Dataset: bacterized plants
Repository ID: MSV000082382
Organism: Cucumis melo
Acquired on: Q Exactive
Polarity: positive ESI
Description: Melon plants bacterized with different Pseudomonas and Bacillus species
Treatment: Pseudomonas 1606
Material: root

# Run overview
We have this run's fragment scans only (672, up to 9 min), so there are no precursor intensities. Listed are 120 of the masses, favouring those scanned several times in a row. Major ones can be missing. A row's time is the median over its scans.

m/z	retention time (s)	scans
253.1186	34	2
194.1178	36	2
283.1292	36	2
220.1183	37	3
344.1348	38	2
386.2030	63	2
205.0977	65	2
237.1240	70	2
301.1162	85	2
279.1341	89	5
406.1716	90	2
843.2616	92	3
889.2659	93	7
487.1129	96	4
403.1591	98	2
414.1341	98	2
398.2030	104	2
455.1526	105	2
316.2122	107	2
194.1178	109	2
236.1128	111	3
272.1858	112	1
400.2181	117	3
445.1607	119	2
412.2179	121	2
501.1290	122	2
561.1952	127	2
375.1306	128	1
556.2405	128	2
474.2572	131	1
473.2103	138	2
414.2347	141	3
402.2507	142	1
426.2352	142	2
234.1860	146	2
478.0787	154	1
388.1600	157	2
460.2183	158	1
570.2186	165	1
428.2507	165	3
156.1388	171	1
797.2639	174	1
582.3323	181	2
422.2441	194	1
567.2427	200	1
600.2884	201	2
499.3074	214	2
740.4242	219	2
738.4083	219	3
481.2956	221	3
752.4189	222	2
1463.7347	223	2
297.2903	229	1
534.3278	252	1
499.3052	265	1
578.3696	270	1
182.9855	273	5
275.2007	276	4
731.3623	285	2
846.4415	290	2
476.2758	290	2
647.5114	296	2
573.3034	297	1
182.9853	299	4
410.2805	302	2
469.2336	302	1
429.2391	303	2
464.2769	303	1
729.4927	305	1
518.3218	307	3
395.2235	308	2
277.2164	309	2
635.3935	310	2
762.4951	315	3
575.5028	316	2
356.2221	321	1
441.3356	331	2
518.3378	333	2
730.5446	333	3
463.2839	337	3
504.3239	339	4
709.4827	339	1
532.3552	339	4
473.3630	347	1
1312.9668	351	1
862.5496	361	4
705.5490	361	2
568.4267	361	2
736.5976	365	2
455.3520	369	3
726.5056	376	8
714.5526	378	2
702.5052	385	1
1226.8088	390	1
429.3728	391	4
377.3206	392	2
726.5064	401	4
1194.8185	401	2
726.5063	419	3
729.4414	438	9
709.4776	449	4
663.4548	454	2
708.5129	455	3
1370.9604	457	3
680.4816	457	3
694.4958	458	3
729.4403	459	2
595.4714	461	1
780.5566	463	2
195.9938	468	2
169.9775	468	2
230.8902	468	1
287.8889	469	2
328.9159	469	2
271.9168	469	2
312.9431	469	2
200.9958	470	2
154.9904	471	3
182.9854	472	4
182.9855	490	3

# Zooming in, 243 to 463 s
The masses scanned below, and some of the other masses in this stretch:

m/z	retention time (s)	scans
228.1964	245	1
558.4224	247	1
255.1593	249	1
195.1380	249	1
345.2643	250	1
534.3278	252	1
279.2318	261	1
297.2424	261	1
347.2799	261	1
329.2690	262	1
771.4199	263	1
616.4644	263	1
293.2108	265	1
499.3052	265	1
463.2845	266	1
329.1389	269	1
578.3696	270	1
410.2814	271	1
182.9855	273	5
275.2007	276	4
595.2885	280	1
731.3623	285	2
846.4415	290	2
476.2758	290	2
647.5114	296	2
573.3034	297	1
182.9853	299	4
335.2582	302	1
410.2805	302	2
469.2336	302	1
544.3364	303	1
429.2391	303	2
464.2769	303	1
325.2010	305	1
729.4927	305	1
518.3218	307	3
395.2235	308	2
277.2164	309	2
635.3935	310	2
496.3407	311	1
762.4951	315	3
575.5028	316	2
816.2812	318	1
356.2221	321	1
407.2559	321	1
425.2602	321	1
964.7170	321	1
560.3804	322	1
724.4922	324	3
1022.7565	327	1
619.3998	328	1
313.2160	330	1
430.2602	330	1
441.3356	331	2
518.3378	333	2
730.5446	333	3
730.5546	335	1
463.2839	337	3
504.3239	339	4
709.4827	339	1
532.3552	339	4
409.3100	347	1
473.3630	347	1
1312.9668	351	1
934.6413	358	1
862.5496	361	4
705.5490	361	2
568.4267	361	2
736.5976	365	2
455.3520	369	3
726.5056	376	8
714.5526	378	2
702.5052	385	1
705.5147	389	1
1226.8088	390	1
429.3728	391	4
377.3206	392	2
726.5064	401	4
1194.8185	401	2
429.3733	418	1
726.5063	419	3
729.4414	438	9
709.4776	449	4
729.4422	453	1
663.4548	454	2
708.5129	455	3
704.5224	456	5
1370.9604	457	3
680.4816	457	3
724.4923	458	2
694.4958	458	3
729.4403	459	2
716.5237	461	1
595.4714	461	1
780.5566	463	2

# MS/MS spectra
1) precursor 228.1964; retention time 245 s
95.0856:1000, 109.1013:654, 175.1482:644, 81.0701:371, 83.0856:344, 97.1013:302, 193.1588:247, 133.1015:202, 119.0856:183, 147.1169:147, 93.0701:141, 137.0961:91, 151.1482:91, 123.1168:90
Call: The ion is C13H26NO2+. Confidence 1.00. Likely class: Fatty Acyls.
Assigned peaks: m/z 81.0701 C6H9+; m/z 83.0856 C6H11+; m/z 93.0701 C7H9+; m/z 95.0856 C7H11+; m/z 97.1013 C7H13+; m/z 109.1013 C8H13+; m/z 119.0856 C9H11+; m/z 123.1168 C9H15+; m/z 133.1015 C10H13+; m/z 147.1169 C11H15+; m/z 151.1482 C11H19+ loss of C2H7NO2; m/z 175.1482 C13H19+ loss of 2 H2O + NH3; m/z 193.1588 C13H21O+ loss of H2O + NH3

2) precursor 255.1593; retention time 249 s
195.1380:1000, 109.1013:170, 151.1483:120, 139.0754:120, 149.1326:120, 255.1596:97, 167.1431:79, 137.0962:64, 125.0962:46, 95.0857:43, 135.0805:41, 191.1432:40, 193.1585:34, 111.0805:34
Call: The ion is C14H23O4+. Confidence 0.99.
Assigned peaks: m/z 95.0857 C7H11+; m/z 109.1013 C8H13+; m/z 125.0962 C8H13O+; m/z 135.0805 C9H11O+; m/z 137.0962 C9H13O+; m/z 139.0754 C8H11O2+; m/z 149.1326 C11H17+; m/z 151.1483 C11H19+; m/z 167.1431 C11H19O+ loss of C3H4O3; m/z 195.1380 C12H19O2+ loss of C2H4O2; m/z 255.1596 C14H23O4+ (precursor)

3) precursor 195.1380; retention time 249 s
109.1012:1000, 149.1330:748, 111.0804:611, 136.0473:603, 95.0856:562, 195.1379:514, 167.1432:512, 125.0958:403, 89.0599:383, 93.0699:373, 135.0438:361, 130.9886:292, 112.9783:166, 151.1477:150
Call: The ion is C12H19O2+. Confidence 1.00.
Assigned peaks: m/z 93.0699 C7H9+; m/z 95.0856 C7H11+; m/z 109.1012 C8H13+ loss of C4H6O2; m/z 111.0804 C7H11O+ loss of C5H8O; m/z 125.0958 C8H13O+ loss of C4H6O; m/z 149.1330 C11H17+ loss of CH2O2; m/z 151.1477 C11H19+ loss of CO2; m/z 167.1432 C11H19O+ loss of CO; m/z 195.1379 C12H19O2+ (precursor)

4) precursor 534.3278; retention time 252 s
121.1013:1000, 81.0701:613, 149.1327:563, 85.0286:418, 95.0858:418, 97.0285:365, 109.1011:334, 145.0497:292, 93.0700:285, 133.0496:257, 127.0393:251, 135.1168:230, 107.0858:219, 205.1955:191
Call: Ion C26H48NO10+, likely [M+NH4]+ of C26H44O10; structure open. Confidence 1.00.
Candidates for C26H44O10 [M+NH4]+, with the chance of each: CC1CCC(C(C)(C)OC2OC(COC3OCC(O)C(O)C3O)C(O)C(O)C2O)CC2=C1CCC2C, p=8%; C=CC(C)(CCC=C(C)CCC=C(C)C)OC1OC(COC2OCC(O)C(O)C2O)C(O)C(O)C1O (in silico), p=4%; none of these, p=88%
Assigned peaks: m/z 81.0701 C6H9+; m/z 85.0286 C4H5O2+; m/z 93.0700 C7H9+; m/z 95.0858 C7H11+; m/z 97.0285 C5H5O2+; m/z 107.0858 C8H11+; m/z 109.1011 C8H13+; m/z 121.1013 C9H13+; m/z 127.0393 C6H7O3+; m/z 133.0496 C5H9O4+; m/z 135.1168 C10H15+; m/z 145.0497 C6H9O4+; m/z 149.1327 C11H17+; m/z 205.1955 C15H25+

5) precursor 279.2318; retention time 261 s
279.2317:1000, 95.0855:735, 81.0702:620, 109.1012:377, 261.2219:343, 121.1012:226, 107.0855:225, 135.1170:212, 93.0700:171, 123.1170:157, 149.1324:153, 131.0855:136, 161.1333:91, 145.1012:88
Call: C18H30O2, [M+H]+: FA 18:3 or an isomer (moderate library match).
Assigned peaks: m/z 81.0702 C6H9+; m/z 93.0700 C7H9+; m/z 95.0855 C7H11+; m/z 107.0855 C8H11+; m/z 109.1012 C8H13+; m/z 121.1012 C9H13+; m/z 123.1170 C9H15+; m/z 131.0855 C10H11+; m/z 135.1170 C10H15+; m/z 145.1012 C11H13+; m/z 149.1324 C11H17+; m/z 261.2219 C18H29O+ loss of H2O; m/z 279.2317 C18H31O2+ (precursor)

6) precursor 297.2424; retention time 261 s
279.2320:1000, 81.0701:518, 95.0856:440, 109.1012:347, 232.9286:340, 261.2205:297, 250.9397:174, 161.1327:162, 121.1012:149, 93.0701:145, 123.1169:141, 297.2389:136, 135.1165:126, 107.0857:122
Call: The ion is C18H33O3+. Confidence 1.00.
Assigned peaks: m/z 81.0701 C6H9+; m/z 93.0701 C7H9+; m/z 95.0856 C7H11+; m/z 107.0857 C8H11+; m/z 109.1012 C8H13+; m/z 121.1012 C9H13+; m/z 123.1169 C9H15+; m/z 135.1165 C10H15+; m/z 161.1327 C12H17+; m/z 261.2205 C18H29O+ loss of 2 H2O; m/z 279.2320 C18H31O2+ loss of H2O

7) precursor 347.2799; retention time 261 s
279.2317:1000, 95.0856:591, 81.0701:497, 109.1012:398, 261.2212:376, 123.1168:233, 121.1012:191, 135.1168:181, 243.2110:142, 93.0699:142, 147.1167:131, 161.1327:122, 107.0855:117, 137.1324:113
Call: Ion C19H39O5+, likely [M+H]+ of C19H38O5; structure open. Confidence 1.00. Likely class: Fatty Acyls.
Candidates for C19H38O5 [M+H]+, with the chance of each: methyl 9,10,18-trihydroxyoctadecanoate, COC(=O)CCCCCCCC(O)C(O)CCCCCCCCO, p=4%; 9,18-dihydroxy-10-methoxyoctadecanoic acid, COC(CCCCCCCCO)C(O)CCCCCCCC(=O)O, p=4%; 10,18-dihydroxy-9-methoxyoctadecanoic acid, COC(CCCCCCCC(=O)O)C(O)CCCCCCCCO, p=4%; none of these, p=88%
Assigned peaks: m/z 81.0701 C6H9+; m/z 93.0699 C7H9+; m/z 95.0856 C7H11+; m/z 107.0855 C8H11+; m/z 109.1012 C8H13+; m/z 121.1012 C9H13+; m/z 123.1168 C9H15+; m/z 135.1168 C10H15+; m/z 137.1324 C10H17+; m/z 147.1167 C11H15+; m/z 161.1327 C12H17+; m/z 243.2110 C18H27+; m/z 261.2212 C18H29O+; m/z 279.2317 C18H31O2+

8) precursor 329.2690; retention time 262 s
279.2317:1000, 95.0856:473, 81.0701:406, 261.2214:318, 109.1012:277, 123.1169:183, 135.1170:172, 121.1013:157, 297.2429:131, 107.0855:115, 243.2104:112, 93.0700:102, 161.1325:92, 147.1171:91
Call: Comes out with scan 7, and together they fit one molecule, C19H38O5, as [M+H]+ there and [M+H-H2O]+ here. So this ion is probably C19H37O4+.
Assigned peaks: m/z 81.0701 C6H9+; m/z 93.0700 C7H9+; m/z 95.0856 C7H11+; m/z 107.0855 C8H11+; m/z 109.1012 C8H13+; m/z 121.1013 C9H13+; m/z 123.1169 C9H15+; m/z 135.1170 C10H15+; m/z 147.1171 C11H15+; m/z 161.1325 C12H17+; m/z 243.2104 C18H27+; m/z 261.2214 C18H29O+; m/z 279.2317 C18H31O2+

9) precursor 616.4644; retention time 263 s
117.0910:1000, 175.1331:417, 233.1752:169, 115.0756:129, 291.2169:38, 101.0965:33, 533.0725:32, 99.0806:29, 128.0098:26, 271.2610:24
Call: [M+NH4]+ of C30H62O11: PPG (10), CC(O)COC(C)COC(C)COC(C)COC(C)COC(C)COC(C)COC(C)COC(C)COC(C)CO, or an isomer much like it. Confidence 0.94. Likely class: Organooxygen compounds.
Candidates for C30H62O11 [M+NH4]+, with the chance of each: PPG (10), CC(O)COC(C)COC(C)COC(C)COC(C)COC(C)COC(C)COC(C)COC(C)COC(C)CO, p=48%; CC(O)COC(C)COC(C)COC(C)COC(C)COCC(C)OCC(C)OCC(C)OCC(C)OCC(C)O, p=10%; none of these, p=42%
Assigned peaks: m/z 115.0756 C6H11O2+; m/z 117.0910 C6H13O2+; m/z 175.1331 C9H19O3+; m/z 233.1752 C12H25O4+

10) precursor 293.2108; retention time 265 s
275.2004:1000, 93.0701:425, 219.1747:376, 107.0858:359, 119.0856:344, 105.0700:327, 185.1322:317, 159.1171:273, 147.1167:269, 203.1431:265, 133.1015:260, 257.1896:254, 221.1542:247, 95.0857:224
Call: The ion is C18H29O3+. Confidence 1.00.
Assigned peaks: m/z 93.0701 C7H9+; m/z 95.0857 C7H11+; m/z 105.0700 C8H9+; m/z 107.0858 C8H11+; m/z 119.0856 C9H11+; m/z 133.1015 C10H13+; m/z 147.1167 C11H15+; m/z 159.1171 C12H15+; m/z 203.1431 C14H19O+ loss of C4H10O2; m/z 219.1747 C15H23O+ loss of C3H6O2; m/z 221.1542 C14H21O2+ loss of C4H8O; m/z 257.1896 C18H25O+ loss of 2 H2O; m/z 275.2004 C18H27O2+ loss of H2O

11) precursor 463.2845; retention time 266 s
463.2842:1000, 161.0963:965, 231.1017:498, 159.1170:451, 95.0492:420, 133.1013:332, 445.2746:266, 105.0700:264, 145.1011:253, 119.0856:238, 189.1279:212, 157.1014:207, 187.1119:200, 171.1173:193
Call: The ion is C30H39O4+. Confidence 0.90.
Assigned peaks: m/z 95.0492 C6H7O+; m/z 105.0700 C8H9+; m/z 119.0856 C9H11+; m/z 133.1013 C10H13+; m/z 145.1011 C11H13+; m/z 157.1014 C12H13+; m/z 159.1170 C12H15+; m/z 161.0963 C11H13O+; m/z 171.1173 C13H15+; m/z 187.1119 C13H15O+; m/z 189.1279 C13H17O+; m/z 231.1017 C14H15O3+; m/z 445.2746 C30H37O3+ loss of H2O; m/z 463.2842 C30H39O4+ (precursor)

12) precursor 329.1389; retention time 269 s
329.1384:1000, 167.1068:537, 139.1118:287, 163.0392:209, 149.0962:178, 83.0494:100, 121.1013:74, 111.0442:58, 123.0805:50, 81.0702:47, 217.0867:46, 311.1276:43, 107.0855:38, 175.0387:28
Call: The ion is C19H21O5+. Confidence 1.00.
Assigned peaks: m/z 81.0702 C6H9+; m/z 83.0494 C5H7O+; m/z 107.0855 C8H11+; m/z 111.0442 C6H7O2+; m/z 121.1013 C9H13+; m/z 123.0805 C8H11O+; m/z 139.1118 C9H15O+; m/z 149.0962 C10H13O+; m/z 163.0392 C9H7O3+; m/z 167.1068 C10H15O2+; m/z 175.0387 C10H7O3+; m/z 217.0867 C13H13O3+; m/z 311.1276 C19H19O4+ loss of H2O; m/z 329.1384 C19H21O5+ (precursor)

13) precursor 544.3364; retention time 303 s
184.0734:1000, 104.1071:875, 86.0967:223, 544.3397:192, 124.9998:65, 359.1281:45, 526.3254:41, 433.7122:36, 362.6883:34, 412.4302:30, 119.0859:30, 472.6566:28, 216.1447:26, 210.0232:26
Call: Tentatively the lipid LPC 20:4 (C28H50NO7P, [M+H]+). Confidence 0.61.
Assigned peaks: m/z 86.0967 C5H12N+; m/z 104.1071 C5H14NO+; m/z 124.9998 C2H6O4P+; m/z 184.0734 C5H15NO4P+; m/z 359.1281 C16H24O7P+; m/z 544.3397 C28H51NO7P+ (precursor)

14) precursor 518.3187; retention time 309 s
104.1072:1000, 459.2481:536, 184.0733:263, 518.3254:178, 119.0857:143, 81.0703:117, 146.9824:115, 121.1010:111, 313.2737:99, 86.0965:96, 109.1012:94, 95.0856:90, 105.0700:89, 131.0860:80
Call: Tentative: LPC 16:0 (C24H50NO7P, [M+Na]+). Branching and the place of the chain on the backbone are not determined.
Assigned peaks: m/z 81.0703 C6H9+; m/z 86.0965 C5H12N+; m/z 95.0856 C7H11+; m/z 104.1072 C5H14NO+; m/z 109.1012 C8H13+; m/z 146.9824 C2H5NaO4P+; m/z 313.2737 C19H37O3+; m/z 459.2481 C21H41NaO7P+ loss of C3H9N; m/z 518.3254 C24H50NNaO7P+ (precursor)

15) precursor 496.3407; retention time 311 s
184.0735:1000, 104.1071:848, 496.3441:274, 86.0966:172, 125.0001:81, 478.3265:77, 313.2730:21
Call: Appears at about the same time as scan 14, and the two masses fit one molecule, C24H50NO7P, as [M+Na]+ there and [M+H]+ here. Level 3: LPC 16:0 | C24H50NO7P | [M+H]+.
Assigned peaks: m/z 86.0966 C5H12N+; m/z 104.1071 C5H14NO+; m/z 125.0001 C2H6O4P+; m/z 184.0735 C5H15NO4P+; m/z 478.3265 C24H49NO6P+ loss of H2O; m/z 496.3441 C24H51NO7P+ (precursor)

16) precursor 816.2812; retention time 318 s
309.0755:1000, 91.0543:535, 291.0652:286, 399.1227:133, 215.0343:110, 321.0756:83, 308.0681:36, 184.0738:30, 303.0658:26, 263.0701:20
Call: Ion formula probably C50H42NO10+. Confidence 0.67.
Candidates for C50H38O10 [M+NH4]+, with the chance of each: O=C(Cc1ccccc1)Oc1c(OC(=O)Cc2ccccc2)c(-c2ccc(O)cc2)c(OC(=O)Cc2ccccc2)c(OC(=O)Cc2ccccc2)c1-c1ccc(O)cc1, p=45%; none of these, p=55%
Assigned peaks: m/z 91.0543 C7H7+; m/z 215.0343 C12H7O4+; m/z 291.0652 C18H11O4+; m/z 309.0755 C18H13O5+; m/z 321.0756 C19H13O5+; m/z 399.1227 C25H19O5+

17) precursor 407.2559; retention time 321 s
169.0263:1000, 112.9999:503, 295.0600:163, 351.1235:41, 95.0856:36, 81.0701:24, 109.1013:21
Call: Ion C20H40O6P+, likely [M+H]+ of C20H39O6P; structure open. A better scan would help confirm this. Confidence 0.75.
Candidates, with the chance of each: CCCCCCCCCCCCCCCC(=O)OCC1COP(=O)(OC)O1 as [M+H]+ (in silico), p=11%; CCCCCCCCCCCCCCCC(=O)OCC(O)COP(=O)(O)OC as [M+H-H2O]+, p=6%; none of these, p=83%
Assigned peaks: m/z 112.9999 CH6O4P+; m/z 169.0263 C4H10O5P+

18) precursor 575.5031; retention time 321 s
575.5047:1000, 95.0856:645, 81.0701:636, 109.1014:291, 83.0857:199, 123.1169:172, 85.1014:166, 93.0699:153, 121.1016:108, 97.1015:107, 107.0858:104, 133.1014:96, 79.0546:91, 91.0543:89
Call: Formula candidates: C37H67O4+ 0.77. If C37H67O4+: assigned product ions: 133.1014 C10H13+, 123.1169 C9H15+, 121.1016 C9H13+, 109.1014 C8H13+, 107.0858 C8H11+, 97.1015 C7H13+, 95.0856 C7H11+, 93.0699 C7H9+, 91.0543 C7H7+, 85.1014 C6H13+, 83.0857 C6H11+, 81.0701 C6H9+, 79.0546 C6H7+. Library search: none.

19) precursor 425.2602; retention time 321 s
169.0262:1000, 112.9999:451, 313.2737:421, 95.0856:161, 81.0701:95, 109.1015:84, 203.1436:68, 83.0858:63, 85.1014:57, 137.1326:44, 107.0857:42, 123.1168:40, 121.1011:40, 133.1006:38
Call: Low-mass fragments fit 109.1015 C8H13+, 95.0856 C7H11+, 85.1014 C6H13+, 83.0858 C6H11+, 81.0701 C6H9+. No confident formula. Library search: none.

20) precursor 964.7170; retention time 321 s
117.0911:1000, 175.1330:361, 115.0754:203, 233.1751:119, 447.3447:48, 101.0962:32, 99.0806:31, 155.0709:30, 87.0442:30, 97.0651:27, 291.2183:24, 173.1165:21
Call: Likely CC(O)COC(C)COC(C)COC(C)COC(C)COC(C)COC(C)COC(C)COC(C)COC(C)COC(C)COC(C)COC(C)COC(C)COC(C)COC(C)CO (C48H98O17, [M+NH4]+). Confidence 0.75.
Candidates for C48H98O17 [M+NH4]+, with the chance of each: CC(O)COC(C)COC(C)COC(C)COC(C)COC(C)COC(C)COC(C)COC(C)COC(C)COC(C)COC(C)COC(C)COC(C)COC(C)COC(C)CO, p=75%; none of these, p=25%
Assigned peaks: m/z 115.0754 C6H11O2+; m/z 117.0911 C6H13O2+; m/z 175.1330 C9H19O3+; m/z 233.1751 C12H25O4+; m/z 447.3447 C28H47O4+

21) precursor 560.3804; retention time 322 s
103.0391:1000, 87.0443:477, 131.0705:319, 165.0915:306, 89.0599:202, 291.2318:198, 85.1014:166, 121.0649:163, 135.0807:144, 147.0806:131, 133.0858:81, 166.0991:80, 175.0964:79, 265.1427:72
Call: Tentatively CCCCCCCCCc1ccc(OCCOCCOCCOCCOCCOCCOCC(=O)O)cc1 (C29H50O9, [M+NH4]+). Confidence 0.65.
Candidates for C29H50O9 [M+NH4]+, with the chance of each: CCCCCCCCCc1ccc(OCCOCCOCCOCCOCCOCCOCC(=O)O)cc1, p=65%; CCC(C)CCC(CC)c1ccc(OCCOCCOCCOCCOCCOCCOCC(=O)O)cc1, p=3%; none of these, p=32%
Assigned peaks: m/z 85.1014 C6H13+; m/z 87.0443 C4H7O2+; m/z 89.0599 C4H9O2+; m/z 103.0391 C4H7O3+; m/z 121.0649 C8H9O+; m/z 131.0705 C6H11O3+; m/z 133.0858 C6H13O3+; m/z 135.0807 C9H11O+; m/z 147.0806 C10H11O+; m/z 165.0915 C10H13O2+; m/z 175.0964 C8H15O4+; m/z 265.1427 C15H21O4+; m/z 291.2318 C19H31O2+

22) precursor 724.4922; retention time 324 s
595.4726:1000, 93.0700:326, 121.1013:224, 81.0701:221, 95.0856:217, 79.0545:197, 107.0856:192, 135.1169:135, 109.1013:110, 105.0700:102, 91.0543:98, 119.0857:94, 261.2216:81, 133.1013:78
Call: Ion formula probably C40H71NO8P+. Confidence 0.86.
Assigned peaks: m/z 79.0545 C6H7+; m/z 81.0701 C6H9+; m/z 91.0543 C7H7+; m/z 93.0700 C7H9+; m/z 95.0856 C7H11+; m/z 105.0700 C8H9+; m/z 107.0856 C8H11+; m/z 109.1013 C8H13+; m/z 119.0857 C9H11+; m/z 121.1013 C9H13+; m/z 133.1013 C10H13+; m/z 135.1169 C10H15+; m/z 261.2216 C18H29O+

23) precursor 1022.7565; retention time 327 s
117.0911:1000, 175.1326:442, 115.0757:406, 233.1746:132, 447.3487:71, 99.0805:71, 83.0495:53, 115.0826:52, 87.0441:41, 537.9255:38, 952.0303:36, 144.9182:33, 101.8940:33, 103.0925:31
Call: Tentatively CC(O)COC(C)COC(C)COC(C)COC(C)COC(C)COC(C)COC(C)COC(C)COC(C)COC(C)COC(C)COC(C)COC(C)COC(C)COC(C)COC(C)CO (C51H104O18, [M+NH4]+). Confidence 0.59.
Candidates for C51H104O18 [M+NH4]+, with the chance of each: CC(O)COC(C)COC(C)COC(C)COC(C)COC(C)COC(C)COC(C)COC(C)COC(C)COC(C)COC(C)COC(C)COC(C)COC(C)COC(C)COC(C)CO, p=59%; none of these, p=41%
Assigned peaks: m/z 83.0495 C5H7O+; m/z 87.0441 C4H7O2+; m/z 99.0805 C6H11O+; m/z 115.0757 C6H11O2+; m/z 117.0911 C6H13O2+; m/z 175.1326 C9H19O3+; m/z 233.1746 C12H25O4+; m/z 447.3487 C28H47O4+

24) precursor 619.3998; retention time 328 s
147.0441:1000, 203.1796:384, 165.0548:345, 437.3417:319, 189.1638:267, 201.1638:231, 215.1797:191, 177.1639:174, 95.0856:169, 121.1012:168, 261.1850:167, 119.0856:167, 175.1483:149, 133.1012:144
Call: [M+H]+ of C39H54O6; a weak lead is 3-O-cis-Coumaroylmaslinic acid, CC1(C)CCC2(C(=O)O)CCC3(C)C(=CCC4C5(C)CC(O)C(OC(=O)C=Cc6ccc(O)cc6)C(C)(C)C5CCC43C)C2C1 or something close to it. Confidence 0.52. Likely class: Prenol lipids.
Candidates for C39H54O6 [M+H]+, with the chance of each: 3-O-cis-Coumaroylmaslinic acid, CC1(C)CCC2(C(=O)O)CCC3(C)C(=CCC4C5(C)CC(O)C(OC(=O)C=Cc6ccc(O)cc6)C(C)(C)C5CCC43C)C2C1, p=17%; CC1CCC2(C(=O)O)CCC3(C)C(=CCC4C5(C)CC(O)C(OC(=O)C=Cc6ccc(O)cc6)C(C)(C)C5CCC43C)C2C1C, p=9%; none of these, p=74%
Assigned peaks: m/z 95.0856 C7H11+; m/z 119.0856 C9H11+; m/z 121.1012 C9H13+; m/z 133.1012 C10H13+; m/z 147.0441 C9H7O2+; m/z 165.0548 C9H9O3+; m/z 175.1483 C13H19+; m/z 177.1639 C13H21+; m/z 189.1638 C14H21+; m/z 201.1638 C15H21+; m/z 203.1796 C15H23+; m/z 215.1797 C16H23+; m/z 261.1850 C17H25O2+; m/z 437.3417 C30H45O2+

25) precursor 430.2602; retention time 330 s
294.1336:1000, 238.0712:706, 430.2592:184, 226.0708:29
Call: Ion C25H36NO5+, likely [M+H]+ of C25H35NO5; structure open. Confidence 0.71.
Assigned peaks: m/z 238.0712 C11H12NO5+; m/z 294.1336 C15H20NO5+; m/z 430.2592 C25H36NO5+ (precursor)

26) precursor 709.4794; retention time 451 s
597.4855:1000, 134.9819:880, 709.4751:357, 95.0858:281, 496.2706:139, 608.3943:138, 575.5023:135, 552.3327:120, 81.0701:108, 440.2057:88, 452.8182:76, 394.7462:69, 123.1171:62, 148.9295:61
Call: Ion C38H71NaO8P+, likely [M+Na]+ of C38H71O8P; structure open. Confidence 0.89.
Assigned peaks: m/z 81.0701 C6H9+; m/z 95.0858 C7H11+; m/z 123.1171 C9H15+; m/z 134.9819 CH5NaO4P+; m/z 709.4751 C38H71NaO8P+ (precursor)

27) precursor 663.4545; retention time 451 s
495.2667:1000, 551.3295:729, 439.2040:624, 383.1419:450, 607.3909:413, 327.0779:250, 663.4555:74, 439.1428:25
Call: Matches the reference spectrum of Tris(2,4-di-tert-butylphenyl)phosphate. Formula C42H63O4P, ion [M+H]+, structure c1cc(OP(=O)(Oc2ccc(C(C)(C)C)cc2C(C)(C)C)Oc2ccc(C(C)(C)C)cc2C(C)(C)C)c(C(C)(C)C)cc1C(C)(C)C.
Assigned peaks: m/z 383.1419 C22H24O4P+; m/z 439.2040 C26H32O4P+; m/z 495.2667 C30H40O4P+; m/z 551.3295 C34H48O4P+; m/z 607.3909 C38H56O4P+ loss of C4H8; m/z 663.4555 C42H64O4P+ (precursor)

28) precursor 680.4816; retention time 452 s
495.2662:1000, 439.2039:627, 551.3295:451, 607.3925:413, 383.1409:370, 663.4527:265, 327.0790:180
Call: Comes out with scan 27, and together they fit one molecule, C42H63O4P, as [M+H]+ there and [M+NH4]+ here. Likely Tris(2,4-di-tert-butylphenyl)phosphate, CC(C)(C)c1ccc(OP(=O)(Oc2ccc(C(C)(C)C)cc2C(C)(C)C)Oc2ccc(C(C)(C)C)cc2C(C)(C)C)c(C(C)(C)C)c1 (C42H63O4P, [M+NH4]+). Confidence 0.84.
Candidates for C42H63O4P [M+NH4]+, with the chance of each: Tris(2,4-di-tert-butylphenyl)phosphate, CC(C)(C)c1ccc(OP(=O)(Oc2ccc(C(C)(C)C)cc2C(C)(C)C)Oc2ccc(C(C)(C)C)cc2C(C)(C)C)c(C(C)(C)C)c1, p=84%; none of these, p=16%
Assigned peaks: m/z 383.1409 C22H24O4P+; m/z 439.2039 C26H32O4P+; m/z 495.2662 C30H40O4P+; m/z 551.3295 C34H48O4P+; m/z 607.3925 C38H56O4P+ loss of C4H11N; m/z 663.4527 C42H64O4P+ loss of NH3

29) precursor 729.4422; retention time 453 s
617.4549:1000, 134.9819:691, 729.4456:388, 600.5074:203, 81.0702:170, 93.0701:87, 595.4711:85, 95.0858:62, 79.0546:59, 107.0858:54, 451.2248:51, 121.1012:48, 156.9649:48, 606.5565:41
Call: Ion formula probably C40H67NaO8P+. A better scan would help confirm this.

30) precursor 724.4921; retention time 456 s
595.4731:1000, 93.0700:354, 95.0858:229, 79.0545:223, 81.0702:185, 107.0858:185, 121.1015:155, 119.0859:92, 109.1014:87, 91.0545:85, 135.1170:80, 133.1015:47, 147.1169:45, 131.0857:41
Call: Ion formula probably C40H71NO8P+. Confidence 0.86.
Assigned peaks: m/z 79.0545 C6H7+; m/z 81.0702 C6H9+; m/z 91.0545 C7H7+; m/z 93.0700 C7H9+; m/z 95.0858 C7H11+; m/z 107.0858 C8H11+; m/z 109.1014 C8H13+; m/z 119.0859 C9H11+; m/z 121.1015 C9H13+; m/z 131.0857 C10H11+; m/z 133.1015 C10H13+; m/z 135.1170 C10H15+; m/z 147.1169 C11H15+

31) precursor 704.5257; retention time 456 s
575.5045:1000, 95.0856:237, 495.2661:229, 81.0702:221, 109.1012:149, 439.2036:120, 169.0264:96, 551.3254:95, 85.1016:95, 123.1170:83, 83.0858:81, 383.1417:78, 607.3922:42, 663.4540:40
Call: Ion C38H75NO8P+, likely [M+NH4]+ of C38H71O8P; structure open. A better scan would help confirm this. Confidence 0.87.
Candidates for C38H71O8P [M+NH4]+, with the chance of each: CCCCCC=CCC=CCCCCCCCC(=O)OC(COC(=O)CCCCCCCCCCCCCCC)COP(=O)(O)OC, p=27%; CCCCC=CCC=CCCCCCCCC(=O)OC(COC(=O)CCCCCCCCCCCCCCCC)COP(=O)(O)OC, p=4%; none of these, p=69%
Assigned peaks: m/z 81.0702 C6H9+; m/z 83.0858 C6H11+; m/z 85.1016 C6H13+; m/z 95.0856 C7H11+; m/z 109.1012 C8H13+; m/z 123.1170 C9H15+; m/z 169.0264 C4H10O5P+; m/z 575.5045 C37H67O4+

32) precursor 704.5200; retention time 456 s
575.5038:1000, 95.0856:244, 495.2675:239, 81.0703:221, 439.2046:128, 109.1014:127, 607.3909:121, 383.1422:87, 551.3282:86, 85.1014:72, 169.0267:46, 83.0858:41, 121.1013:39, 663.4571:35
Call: [M+NH4]+ of C38H71O8P; a weak lead is CCCCCC=CCC=CCCCCCCCC(=O)OC(COC(=O)CCCCCCCCCCCCCCC)COP(=O)(O)OC or something close to it. Confidence 0.50. Likely class: Glycerophospholipids.
Assigned peaks: m/z 81.0703 C6H9+; m/z 83.0858 C6H11+; m/z 85.1014 C6H13+; m/z 95.0856 C7H11+; m/z 109.1014 C8H13+; m/z 169.0267 C4H10O5P+; m/z 575.5038 C37H67O4+

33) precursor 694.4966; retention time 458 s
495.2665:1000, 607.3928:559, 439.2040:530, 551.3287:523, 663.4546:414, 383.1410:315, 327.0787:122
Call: Mass differences fit CH5N to 663.4546. Formula candidates: C43H69NO4P+ 0.08. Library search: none.

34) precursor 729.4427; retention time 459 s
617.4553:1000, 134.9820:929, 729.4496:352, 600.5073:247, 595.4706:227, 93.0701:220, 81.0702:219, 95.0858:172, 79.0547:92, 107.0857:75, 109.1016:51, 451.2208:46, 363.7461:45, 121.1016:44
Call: Ion formula probably C40H67NaO8P+. A better scan would help confirm this. Confidence 0.64.
Assigned peaks: m/z 79.0547 C6H7+; m/z 81.0702 C6H9+; m/z 93.0701 C7H9+; m/z 95.0858 C7H11+; m/z 107.0857 C8H11+; m/z 109.1016 C8H13+; m/z 121.1016 C9H13+; m/z 134.9820 CH5NaO4P+; m/z 451.2208 C22H37NaO6P+; m/z 729.4496 C40H67NaO8P+ (precursor)

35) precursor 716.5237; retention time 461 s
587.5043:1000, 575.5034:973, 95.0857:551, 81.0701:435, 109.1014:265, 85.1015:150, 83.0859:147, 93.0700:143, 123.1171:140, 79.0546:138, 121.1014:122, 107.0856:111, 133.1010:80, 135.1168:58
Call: The ion is C39H75NO8P+. Confidence 0.98. Likely class: Glycerophospholipids. A better scan would help confirm this.
Assigned peaks: m/z 79.0546 C6H7+; m/z 81.0701 C6H9+; m/z 83.0859 C6H11+; m/z 85.1015 C6H13+; m/z 93.0700 C7H9+; m/z 95.0857 C7H11+; m/z 107.0856 C8H11+; m/z 109.1014 C8H13+; m/z 121.1014 C9H13+; m/z 123.1171 C9H15+; m/z 133.1010 C10H13+; m/z 135.1168 C10H15+; m/z 575.5034 C37H67O4+; m/z 587.5043 C38H67O4+

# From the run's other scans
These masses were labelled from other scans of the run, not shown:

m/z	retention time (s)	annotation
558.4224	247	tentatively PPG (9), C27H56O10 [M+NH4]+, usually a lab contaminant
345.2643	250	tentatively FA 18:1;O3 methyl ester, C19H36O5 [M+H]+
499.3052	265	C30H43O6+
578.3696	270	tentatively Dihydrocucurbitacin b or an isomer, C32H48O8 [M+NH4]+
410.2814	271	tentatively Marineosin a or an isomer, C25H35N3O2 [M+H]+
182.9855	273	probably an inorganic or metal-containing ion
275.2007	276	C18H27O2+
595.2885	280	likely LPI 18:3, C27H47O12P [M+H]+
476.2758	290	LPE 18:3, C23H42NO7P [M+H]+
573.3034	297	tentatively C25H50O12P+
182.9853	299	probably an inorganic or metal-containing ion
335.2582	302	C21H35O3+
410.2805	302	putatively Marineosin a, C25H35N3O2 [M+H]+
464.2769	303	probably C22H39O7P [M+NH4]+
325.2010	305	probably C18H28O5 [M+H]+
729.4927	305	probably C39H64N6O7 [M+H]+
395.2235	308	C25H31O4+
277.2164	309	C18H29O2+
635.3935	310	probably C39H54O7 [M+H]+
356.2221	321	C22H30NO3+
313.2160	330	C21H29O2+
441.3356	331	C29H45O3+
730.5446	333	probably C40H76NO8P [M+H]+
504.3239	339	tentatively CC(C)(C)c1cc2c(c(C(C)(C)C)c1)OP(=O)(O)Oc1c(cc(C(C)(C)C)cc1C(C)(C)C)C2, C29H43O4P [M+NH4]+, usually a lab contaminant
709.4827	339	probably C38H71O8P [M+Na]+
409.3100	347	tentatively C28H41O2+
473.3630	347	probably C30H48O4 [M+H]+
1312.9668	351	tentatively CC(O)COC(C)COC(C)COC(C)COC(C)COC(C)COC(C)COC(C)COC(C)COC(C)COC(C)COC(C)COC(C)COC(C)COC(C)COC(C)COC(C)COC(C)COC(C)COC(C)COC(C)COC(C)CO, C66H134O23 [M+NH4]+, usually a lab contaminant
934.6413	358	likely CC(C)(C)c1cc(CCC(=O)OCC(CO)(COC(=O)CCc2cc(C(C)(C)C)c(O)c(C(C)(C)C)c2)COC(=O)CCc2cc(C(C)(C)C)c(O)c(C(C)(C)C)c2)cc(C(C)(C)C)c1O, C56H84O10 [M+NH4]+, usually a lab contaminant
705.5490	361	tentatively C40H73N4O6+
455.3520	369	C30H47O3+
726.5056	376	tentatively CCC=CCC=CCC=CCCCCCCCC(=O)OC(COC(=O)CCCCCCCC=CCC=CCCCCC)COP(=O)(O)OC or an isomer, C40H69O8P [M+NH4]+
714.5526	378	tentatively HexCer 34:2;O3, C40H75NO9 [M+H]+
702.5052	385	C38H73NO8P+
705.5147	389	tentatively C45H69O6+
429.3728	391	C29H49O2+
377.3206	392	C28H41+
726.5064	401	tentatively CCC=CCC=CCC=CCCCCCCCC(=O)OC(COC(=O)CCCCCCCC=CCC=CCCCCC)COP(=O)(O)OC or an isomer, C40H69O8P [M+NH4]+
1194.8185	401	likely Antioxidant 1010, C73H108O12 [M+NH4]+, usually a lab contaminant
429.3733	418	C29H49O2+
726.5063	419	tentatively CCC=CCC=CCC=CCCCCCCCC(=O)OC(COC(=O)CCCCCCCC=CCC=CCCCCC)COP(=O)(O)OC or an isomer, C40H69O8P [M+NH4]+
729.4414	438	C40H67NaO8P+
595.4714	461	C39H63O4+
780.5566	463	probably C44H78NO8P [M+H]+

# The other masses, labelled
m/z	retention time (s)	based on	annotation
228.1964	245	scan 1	C13H26NO2+
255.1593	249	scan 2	C14H23O4+
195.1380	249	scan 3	C12H19O2+
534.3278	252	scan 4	probably C26H44O10 [M+NH4]+
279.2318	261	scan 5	tentatively FA 18:3 or an isomer, C18H30O2 [M+H]+
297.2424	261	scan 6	C18H33O3+
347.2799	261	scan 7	probably C19H38O5 [M+H]+
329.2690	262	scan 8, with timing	probably [M+H-H2O]+ of the molecule that gives 347.2799 (C19H38O5)
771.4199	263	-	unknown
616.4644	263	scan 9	PPG (10) or an isomer, C30H62O11 [M+NH4]+, usually a lab contaminant
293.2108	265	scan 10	C18H29O3+
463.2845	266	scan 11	C30H39O4+
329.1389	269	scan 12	C19H21O5+
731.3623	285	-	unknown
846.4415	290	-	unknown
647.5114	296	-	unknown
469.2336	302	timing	probably [M+Na]+ of the molecule that gives 464.2769 (C22H39O7P)
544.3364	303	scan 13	tentatively LPC 20:4, C28H50NO7P [M+H]+
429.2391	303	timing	probably [M+H-H2O]+ of the molecule that gives 464.2769 (C22H39O7P)
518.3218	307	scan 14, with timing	probably [M+Na]+ of the molecule that gives 496.3407 (LPC 16:0)
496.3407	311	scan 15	LPC 16:0, C24H50NO7P [M+H]+
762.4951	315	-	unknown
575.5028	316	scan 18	unknown
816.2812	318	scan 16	tentatively C50H42NO10+
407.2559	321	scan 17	probably C20H39O6P [M+H]+
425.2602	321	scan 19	unknown
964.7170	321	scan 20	likely CC(O)COC(C)COC(C)COC(C)COC(C)COC(C)COC(C)COC(C)COC(C)COC(C)COC(C)COC(C)COC(C)COC(C)COC(C)COC(C)CO, C48H98O17 [M+NH4]+, usually a lab contaminant
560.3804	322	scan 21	tentatively CCCCCCCCCc1ccc(OCCOCCOCCOCCOCCOCCOCC(=O)O)cc1, C29H50O9 [M+NH4]+, usually a lab contaminant
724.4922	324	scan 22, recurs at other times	tentatively C40H71NO8P+ (perhaps background, or a peak's tail)
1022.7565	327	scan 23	tentatively CC(O)COC(C)COC(C)COC(C)COC(C)COC(C)COC(C)COC(C)COC(C)COC(C)COC(C)COC(C)COC(C)COC(C)COC(C)COC(C)COC(C)CO, C51H104O18 [M+NH4]+, usually a lab contaminant
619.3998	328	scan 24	tentatively 3-O-cis-Coumaroylmaslinic acid or an isomer, C39H54O6 [M+H]+
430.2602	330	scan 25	probably C25H35NO5 [M+H]+
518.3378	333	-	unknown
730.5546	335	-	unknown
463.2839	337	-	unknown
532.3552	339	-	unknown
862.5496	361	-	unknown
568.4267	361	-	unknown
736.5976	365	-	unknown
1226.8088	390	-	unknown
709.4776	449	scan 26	probably C38H71O8P [M+Na]+
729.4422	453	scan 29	tentatively C40H67NaO8P+
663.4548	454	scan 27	putatively Tris(2,4-di-tert-butylphenyl)phosphate, C42H63O4P [M+H]+, usually a lab contaminant
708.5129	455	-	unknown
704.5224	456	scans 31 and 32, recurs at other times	tentatively CCCCCC=CCC=CCCCCCCCC(=O)OC(COC(=O)CCCCCCCCCCCCCCC)COP(=O)(O)OC or an isomer, C38H71O8P [M+NH4]+ (perhaps background, or a peak's tail)
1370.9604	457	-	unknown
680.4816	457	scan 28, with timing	probably [M+NH4]+ of the molecule that gives 663.4548 (putatively Tris(2,4-di-tert-butylphenyl)phosphate), usually a lab contaminant
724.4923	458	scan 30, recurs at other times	tentatively C40H71NO8P+ (perhaps background, or a peak's tail)
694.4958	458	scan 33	unknown
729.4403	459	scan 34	tentatively C40H67NaO8P+
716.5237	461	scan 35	probably C39H75NO8P+

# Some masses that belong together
- At 261 s, 2 masses probably come from one molecule, C19H38O5: 347.2799 [M+H]+ and 329.2690 [M+H-H2O]+.
- At 303 s, 3 masses probably come from one molecule, C22H39O7P: 464.2769 [M+NH4]+, 469.2336 [M+Na]+ and 429.2391 [M+H-H2O]+.
- At 311 s, 2 masses probably come from one molecule, LPC 16:0 (C24H50NO7P): 496.3407 [M+H]+ and 518.3218 [M+Na]+.
- At 454 s, 2 masses probably come from one molecule, putatively Tris(2,4-di-tert-butylphenyl)phosphate (C42H63O4P), usually a lab contaminant: 663.4548 [M+H]+ and 680.4816 [M+NH4]+.